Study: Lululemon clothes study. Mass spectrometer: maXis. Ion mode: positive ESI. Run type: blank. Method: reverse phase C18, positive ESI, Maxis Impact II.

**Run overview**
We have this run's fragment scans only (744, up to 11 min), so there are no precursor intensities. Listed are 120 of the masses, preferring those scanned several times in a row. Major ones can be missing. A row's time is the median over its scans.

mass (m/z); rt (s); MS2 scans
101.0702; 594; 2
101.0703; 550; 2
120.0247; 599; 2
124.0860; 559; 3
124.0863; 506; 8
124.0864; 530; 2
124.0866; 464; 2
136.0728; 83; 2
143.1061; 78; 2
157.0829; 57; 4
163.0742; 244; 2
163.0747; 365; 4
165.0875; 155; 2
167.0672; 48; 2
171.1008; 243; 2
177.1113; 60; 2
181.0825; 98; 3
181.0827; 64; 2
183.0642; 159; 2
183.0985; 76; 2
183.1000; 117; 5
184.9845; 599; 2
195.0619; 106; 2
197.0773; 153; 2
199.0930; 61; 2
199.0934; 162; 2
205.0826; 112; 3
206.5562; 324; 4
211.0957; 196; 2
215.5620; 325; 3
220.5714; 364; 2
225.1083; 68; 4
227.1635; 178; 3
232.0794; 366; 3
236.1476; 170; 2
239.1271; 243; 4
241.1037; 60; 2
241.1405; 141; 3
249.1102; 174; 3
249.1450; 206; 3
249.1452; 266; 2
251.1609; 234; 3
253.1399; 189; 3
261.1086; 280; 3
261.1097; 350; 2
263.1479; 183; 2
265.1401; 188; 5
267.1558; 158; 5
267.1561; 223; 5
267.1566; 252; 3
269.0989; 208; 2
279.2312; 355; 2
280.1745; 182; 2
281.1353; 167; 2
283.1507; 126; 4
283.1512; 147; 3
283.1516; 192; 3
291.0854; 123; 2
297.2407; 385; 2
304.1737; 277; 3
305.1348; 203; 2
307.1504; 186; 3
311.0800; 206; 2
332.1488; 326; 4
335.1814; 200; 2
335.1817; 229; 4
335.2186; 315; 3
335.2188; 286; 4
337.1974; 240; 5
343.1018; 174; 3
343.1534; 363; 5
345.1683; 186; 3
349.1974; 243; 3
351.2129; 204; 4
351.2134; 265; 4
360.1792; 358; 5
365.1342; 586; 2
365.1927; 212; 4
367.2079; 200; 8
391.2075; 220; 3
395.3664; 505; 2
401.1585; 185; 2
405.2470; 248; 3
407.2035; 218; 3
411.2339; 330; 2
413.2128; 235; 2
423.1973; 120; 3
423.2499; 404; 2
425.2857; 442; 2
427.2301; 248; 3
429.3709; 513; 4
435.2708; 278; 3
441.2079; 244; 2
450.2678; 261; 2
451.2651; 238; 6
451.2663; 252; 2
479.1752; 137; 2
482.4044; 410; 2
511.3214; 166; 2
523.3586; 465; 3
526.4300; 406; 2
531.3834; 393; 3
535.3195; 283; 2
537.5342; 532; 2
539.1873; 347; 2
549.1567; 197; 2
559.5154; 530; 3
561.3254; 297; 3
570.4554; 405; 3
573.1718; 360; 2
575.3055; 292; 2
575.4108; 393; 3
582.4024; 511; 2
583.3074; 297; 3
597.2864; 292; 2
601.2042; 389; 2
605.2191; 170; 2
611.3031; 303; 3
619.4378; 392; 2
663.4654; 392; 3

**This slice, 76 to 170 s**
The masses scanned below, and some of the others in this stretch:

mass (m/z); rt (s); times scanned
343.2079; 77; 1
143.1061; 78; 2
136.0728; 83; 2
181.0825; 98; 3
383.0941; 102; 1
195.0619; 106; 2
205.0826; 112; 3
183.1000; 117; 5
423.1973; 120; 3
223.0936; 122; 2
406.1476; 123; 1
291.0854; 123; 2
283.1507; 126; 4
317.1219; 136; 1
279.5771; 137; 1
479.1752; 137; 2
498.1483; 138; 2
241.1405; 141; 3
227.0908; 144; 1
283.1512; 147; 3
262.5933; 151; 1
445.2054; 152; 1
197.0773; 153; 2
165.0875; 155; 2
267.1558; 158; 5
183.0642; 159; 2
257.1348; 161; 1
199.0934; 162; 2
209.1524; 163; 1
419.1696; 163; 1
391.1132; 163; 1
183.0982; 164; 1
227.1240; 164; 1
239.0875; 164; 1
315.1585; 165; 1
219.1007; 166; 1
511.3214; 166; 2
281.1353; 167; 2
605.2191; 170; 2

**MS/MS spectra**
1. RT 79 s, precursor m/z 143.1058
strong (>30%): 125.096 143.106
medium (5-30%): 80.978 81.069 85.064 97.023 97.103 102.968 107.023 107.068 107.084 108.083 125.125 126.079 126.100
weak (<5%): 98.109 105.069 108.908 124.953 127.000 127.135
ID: Ion formula C8H15O2+; adduct and structure open.
Assigned peaks:
  143.106 = C8H15O2+ precursor
  125.096 = C8H13O+ loss of H2O
  107.084 = C8H11+ loss of 2 H2O
  97.103 = C7H13+ loss of CH2O2
  85.064 = C5H9O+ loss of C3H6O
  81.069 = C6H9+ loss of C2H6O2
Chance of each structure for C8H14O2 [M+H]+:
  CCCC1CCCC(=O)O1: 28%
  4,6-dimethyloxepan-2-one, CC1COC(=O)CC(C)C1: 12%
  5,7-dimethyloxepan-2-one, CC1CCC(=O)OC(C)C1: 6%
  none of these: 54%

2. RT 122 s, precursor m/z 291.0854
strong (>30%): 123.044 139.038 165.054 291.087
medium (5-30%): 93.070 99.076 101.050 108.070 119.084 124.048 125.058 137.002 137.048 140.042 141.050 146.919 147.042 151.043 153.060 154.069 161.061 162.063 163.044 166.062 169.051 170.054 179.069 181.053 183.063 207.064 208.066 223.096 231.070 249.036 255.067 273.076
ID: Tentative: epicatechin (C15H14O6, [M+H]+), Oc1cc(O)c2c(c1)OC(c1ccc(O)c(O)c1)C(O)C2, or a close isomer. Alternative with the same formula: 3`,4,4`,5,7-Pentahydroxyflavan (Oc1cc(O)c2c(c1)OC(c1ccc(O)c(O)c1)CC2O).
Assigned peaks:
  291.087 = C15H15O6+ precursor
  207.064 = C11H11O4+ loss of C4H4O2
  179.069 = C10H11O3+
  169.051 = C8H9O4+
  165.054 = C9H9O3+
  161.061 = C10H9O2+
  139.038 = C7H7O3+
  123.044 = C7H7O2+

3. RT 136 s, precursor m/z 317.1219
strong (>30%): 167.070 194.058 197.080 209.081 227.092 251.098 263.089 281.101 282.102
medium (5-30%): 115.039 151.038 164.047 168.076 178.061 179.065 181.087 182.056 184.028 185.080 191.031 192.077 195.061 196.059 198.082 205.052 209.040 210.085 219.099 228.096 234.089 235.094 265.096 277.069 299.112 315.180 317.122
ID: Ion formula C14H21O8+; adduct and structure open. May be an in-source fragment.
Assigned peaks:
  317.122 = C14H21O8+ precursor
  299.112 = C14H19O7+ loss of H2O
  281.101 = C14H17O6+ loss of 2 H2O
  263.089 = C14H15O5+ loss of 3 H2O
  235.094 = C13H15O4+
  227.092 = C11H15O5+ loss of C3H6O3
  209.081 = C11H13O4+
  197.080 = C10H13O4+
  185.080 = C9H13O4+
  181.087 = C10H13O3+
  167.070 = C9H11O3+
  151.038 = C8H7O3+
  115.039 = C5H7O3+

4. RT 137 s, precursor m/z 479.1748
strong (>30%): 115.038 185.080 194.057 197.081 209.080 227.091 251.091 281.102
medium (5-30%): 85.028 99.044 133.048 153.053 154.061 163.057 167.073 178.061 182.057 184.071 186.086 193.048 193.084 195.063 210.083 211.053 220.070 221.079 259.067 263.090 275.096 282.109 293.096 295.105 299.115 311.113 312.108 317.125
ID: C20H30O13, [M+H]+: Kelampayoside A or an isomer (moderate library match). COc1cc(OC2OC(COC3OCC(O)(CO)C3O)C(O)C(O)C2O)cc(OC)c1OC The isomer 2-[(3,4,5-trihydroxyoxan-2-yl)oxymethyl]-6-(3,4,5-trimethoxyphenoxy)oxane-3,4,5-triol (COc1cc(OC2OC(COC3OCC(O)C(O)C3O)C(O)C(O)C2O)cc(OC)c1OC) fits about as well.
Assigned peaks:
  311.113 = C15H19O7+
  299.115 = C14H19O7+
  281.102 = C14H17O6+
  263.090 = C14H15O5+
  251.091 = C13H15O5+
  227.091 = C11H15O5+
  221.079 = C12H13O4+
  209.080 = C11H13O4+
  197.081 = C10H13O4+
  185.080 = C9H13O4+
  153.053 = C8H9O3+
  133.048 = C5H9O4+
  115.038 = C5H7O3+
  85.028 = C4H5O2+

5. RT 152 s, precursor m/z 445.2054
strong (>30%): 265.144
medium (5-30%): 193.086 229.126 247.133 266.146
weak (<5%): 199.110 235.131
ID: Level 3: C21H32O10 | [M+H]+ | CC(C=CC1(O)C2(C)COC1(C)CC(OC1OC(CO)C(O)C(O)C1O)C2)=CC(=O)O or isomer.
Assigned peaks:
  265.144 = C15H21O4+
  247.133 = C15H19O3+
  235.131 = C14H19O3+
  199.110 = C14H15O+
  193.086 = C11H13O3+

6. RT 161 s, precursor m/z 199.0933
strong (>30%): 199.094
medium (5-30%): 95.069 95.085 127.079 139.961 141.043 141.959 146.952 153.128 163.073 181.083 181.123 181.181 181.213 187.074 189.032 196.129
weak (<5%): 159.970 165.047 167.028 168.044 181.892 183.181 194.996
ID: Ion formula C8H16NaO4+; adduct and structure open. Another ion of the same compound would help confirm this.

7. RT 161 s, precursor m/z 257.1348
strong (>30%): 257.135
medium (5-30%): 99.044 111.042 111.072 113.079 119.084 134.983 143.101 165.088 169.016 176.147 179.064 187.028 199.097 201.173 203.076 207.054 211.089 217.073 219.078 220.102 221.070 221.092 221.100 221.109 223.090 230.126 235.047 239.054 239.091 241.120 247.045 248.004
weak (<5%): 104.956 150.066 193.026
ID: Ion formula C11H22NaO5+; adduct and structure open. Another ion of the same compound would help confirm this. Much of the strong signal is not assigned to this ion.

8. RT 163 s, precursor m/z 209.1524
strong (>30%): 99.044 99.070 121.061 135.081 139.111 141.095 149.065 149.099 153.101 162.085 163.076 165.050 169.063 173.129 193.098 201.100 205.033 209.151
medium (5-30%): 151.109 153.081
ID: Ion formula C13H21O2+; adduct and structure open. A better scan would help confirm this. Much of the strong signal is not assigned to this ion.

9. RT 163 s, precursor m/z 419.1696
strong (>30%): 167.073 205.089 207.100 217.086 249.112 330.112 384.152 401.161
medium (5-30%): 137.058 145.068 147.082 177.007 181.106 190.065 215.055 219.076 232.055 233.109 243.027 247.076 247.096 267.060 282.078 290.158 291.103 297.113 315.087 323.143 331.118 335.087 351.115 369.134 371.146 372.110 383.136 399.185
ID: Tentatively syringaresinol, COc1cc(C2OCC3C(c4cc(OC)c(O)c(OC)c4)OCC23)cc(OC)c1O (C22H26O8, [M+H]+). Much of the strong signal is not assigned to this ion.

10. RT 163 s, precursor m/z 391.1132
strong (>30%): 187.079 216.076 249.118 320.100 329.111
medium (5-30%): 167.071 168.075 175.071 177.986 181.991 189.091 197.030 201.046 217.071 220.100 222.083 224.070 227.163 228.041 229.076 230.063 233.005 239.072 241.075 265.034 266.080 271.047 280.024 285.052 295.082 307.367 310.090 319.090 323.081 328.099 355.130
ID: No annotation.

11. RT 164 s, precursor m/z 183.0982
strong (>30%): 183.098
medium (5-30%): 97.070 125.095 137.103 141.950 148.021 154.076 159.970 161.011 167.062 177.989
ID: Tentative composition C8H16NaO3+. Another ion of the same compound would help confirm this.

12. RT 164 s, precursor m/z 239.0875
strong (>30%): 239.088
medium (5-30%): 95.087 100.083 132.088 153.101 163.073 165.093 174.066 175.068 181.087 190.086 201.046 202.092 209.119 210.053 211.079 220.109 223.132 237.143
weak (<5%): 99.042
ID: Tentative composition C10H16NaO5+. Another ion of the same compound would help confirm this.

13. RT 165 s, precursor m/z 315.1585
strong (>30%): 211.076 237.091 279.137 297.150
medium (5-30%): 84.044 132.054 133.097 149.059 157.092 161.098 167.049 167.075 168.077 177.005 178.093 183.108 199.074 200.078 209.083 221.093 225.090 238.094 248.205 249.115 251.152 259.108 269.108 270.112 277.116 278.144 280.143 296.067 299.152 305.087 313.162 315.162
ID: Ion formula C19H23O4+; adduct and structure open.

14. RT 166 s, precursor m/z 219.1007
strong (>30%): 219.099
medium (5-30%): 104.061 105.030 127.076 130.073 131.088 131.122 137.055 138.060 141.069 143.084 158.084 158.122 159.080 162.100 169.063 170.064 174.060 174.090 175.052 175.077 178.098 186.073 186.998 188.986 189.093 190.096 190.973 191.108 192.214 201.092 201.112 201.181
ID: Tentative composition C13H15O3+.

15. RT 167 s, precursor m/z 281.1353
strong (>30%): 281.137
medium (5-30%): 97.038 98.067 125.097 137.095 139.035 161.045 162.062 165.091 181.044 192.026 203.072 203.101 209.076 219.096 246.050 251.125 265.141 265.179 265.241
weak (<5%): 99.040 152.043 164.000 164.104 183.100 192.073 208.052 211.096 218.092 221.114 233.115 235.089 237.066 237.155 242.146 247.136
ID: Tentative composition C15H21O5+. A better scan would help confirm this.

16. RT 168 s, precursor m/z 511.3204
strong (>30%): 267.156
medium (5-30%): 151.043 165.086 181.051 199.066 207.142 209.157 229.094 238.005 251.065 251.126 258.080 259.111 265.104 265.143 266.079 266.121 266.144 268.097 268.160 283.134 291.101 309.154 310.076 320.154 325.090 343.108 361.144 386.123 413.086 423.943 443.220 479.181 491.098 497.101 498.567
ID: Tentative composition C26H48NaO8+. A better scan would help confirm this.
Assigned peaks:
  309.154 = C13H25O8+
  267.156 = C13H24NaO4+
  229.094 = C7H17O8+
  181.051 = C9H9O4+

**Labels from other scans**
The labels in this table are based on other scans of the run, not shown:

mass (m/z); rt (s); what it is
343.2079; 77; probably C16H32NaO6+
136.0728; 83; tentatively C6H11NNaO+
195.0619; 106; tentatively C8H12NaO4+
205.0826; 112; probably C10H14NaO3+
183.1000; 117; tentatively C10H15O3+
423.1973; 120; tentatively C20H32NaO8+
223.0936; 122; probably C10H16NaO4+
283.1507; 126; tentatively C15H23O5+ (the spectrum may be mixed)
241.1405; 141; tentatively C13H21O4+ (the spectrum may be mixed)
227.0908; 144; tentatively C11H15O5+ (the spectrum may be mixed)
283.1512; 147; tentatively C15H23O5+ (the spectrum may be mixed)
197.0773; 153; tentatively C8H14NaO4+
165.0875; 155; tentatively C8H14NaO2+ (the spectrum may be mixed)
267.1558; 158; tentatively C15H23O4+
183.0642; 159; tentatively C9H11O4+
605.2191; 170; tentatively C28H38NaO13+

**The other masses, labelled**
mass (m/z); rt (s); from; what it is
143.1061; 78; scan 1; C8H15O2+
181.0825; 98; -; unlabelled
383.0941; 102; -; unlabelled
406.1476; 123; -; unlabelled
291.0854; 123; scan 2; tentatively epicatechin or an isomer, C15H14O6 [M+H]+
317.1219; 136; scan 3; C14H21O8+
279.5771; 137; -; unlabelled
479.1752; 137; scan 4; tentatively Kelampayoside A or an isomer, C20H30O13 [M+H]+
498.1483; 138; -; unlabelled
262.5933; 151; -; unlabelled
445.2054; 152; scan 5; tentatively CC(C=CC1(O)C2(C)COC1(C)CC(OC1OC(CO)C(O)C(O)C1O)C2)=CC(=O)O or an isomer, C21H32O10 [M+H]+
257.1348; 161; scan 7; probably C11H22NaO5+ (the spectrum may be mixed)
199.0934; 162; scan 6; probably C8H16NaO4+
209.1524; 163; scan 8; probably C13H21O2+ (the spectrum may be mixed)
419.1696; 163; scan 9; tentatively syringaresinol, C22H26O8 [M+H]+ (the spectrum may be mixed)
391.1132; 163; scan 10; unlabelled
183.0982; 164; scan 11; tentatively C8H16NaO3+
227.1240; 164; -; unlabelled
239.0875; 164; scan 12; tentatively C10H16NaO5+
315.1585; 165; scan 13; probably C19H23O4+
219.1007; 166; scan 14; tentatively C13H15O3+
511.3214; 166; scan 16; tentatively C26H48NaO8+
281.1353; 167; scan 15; tentatively C15H21O5+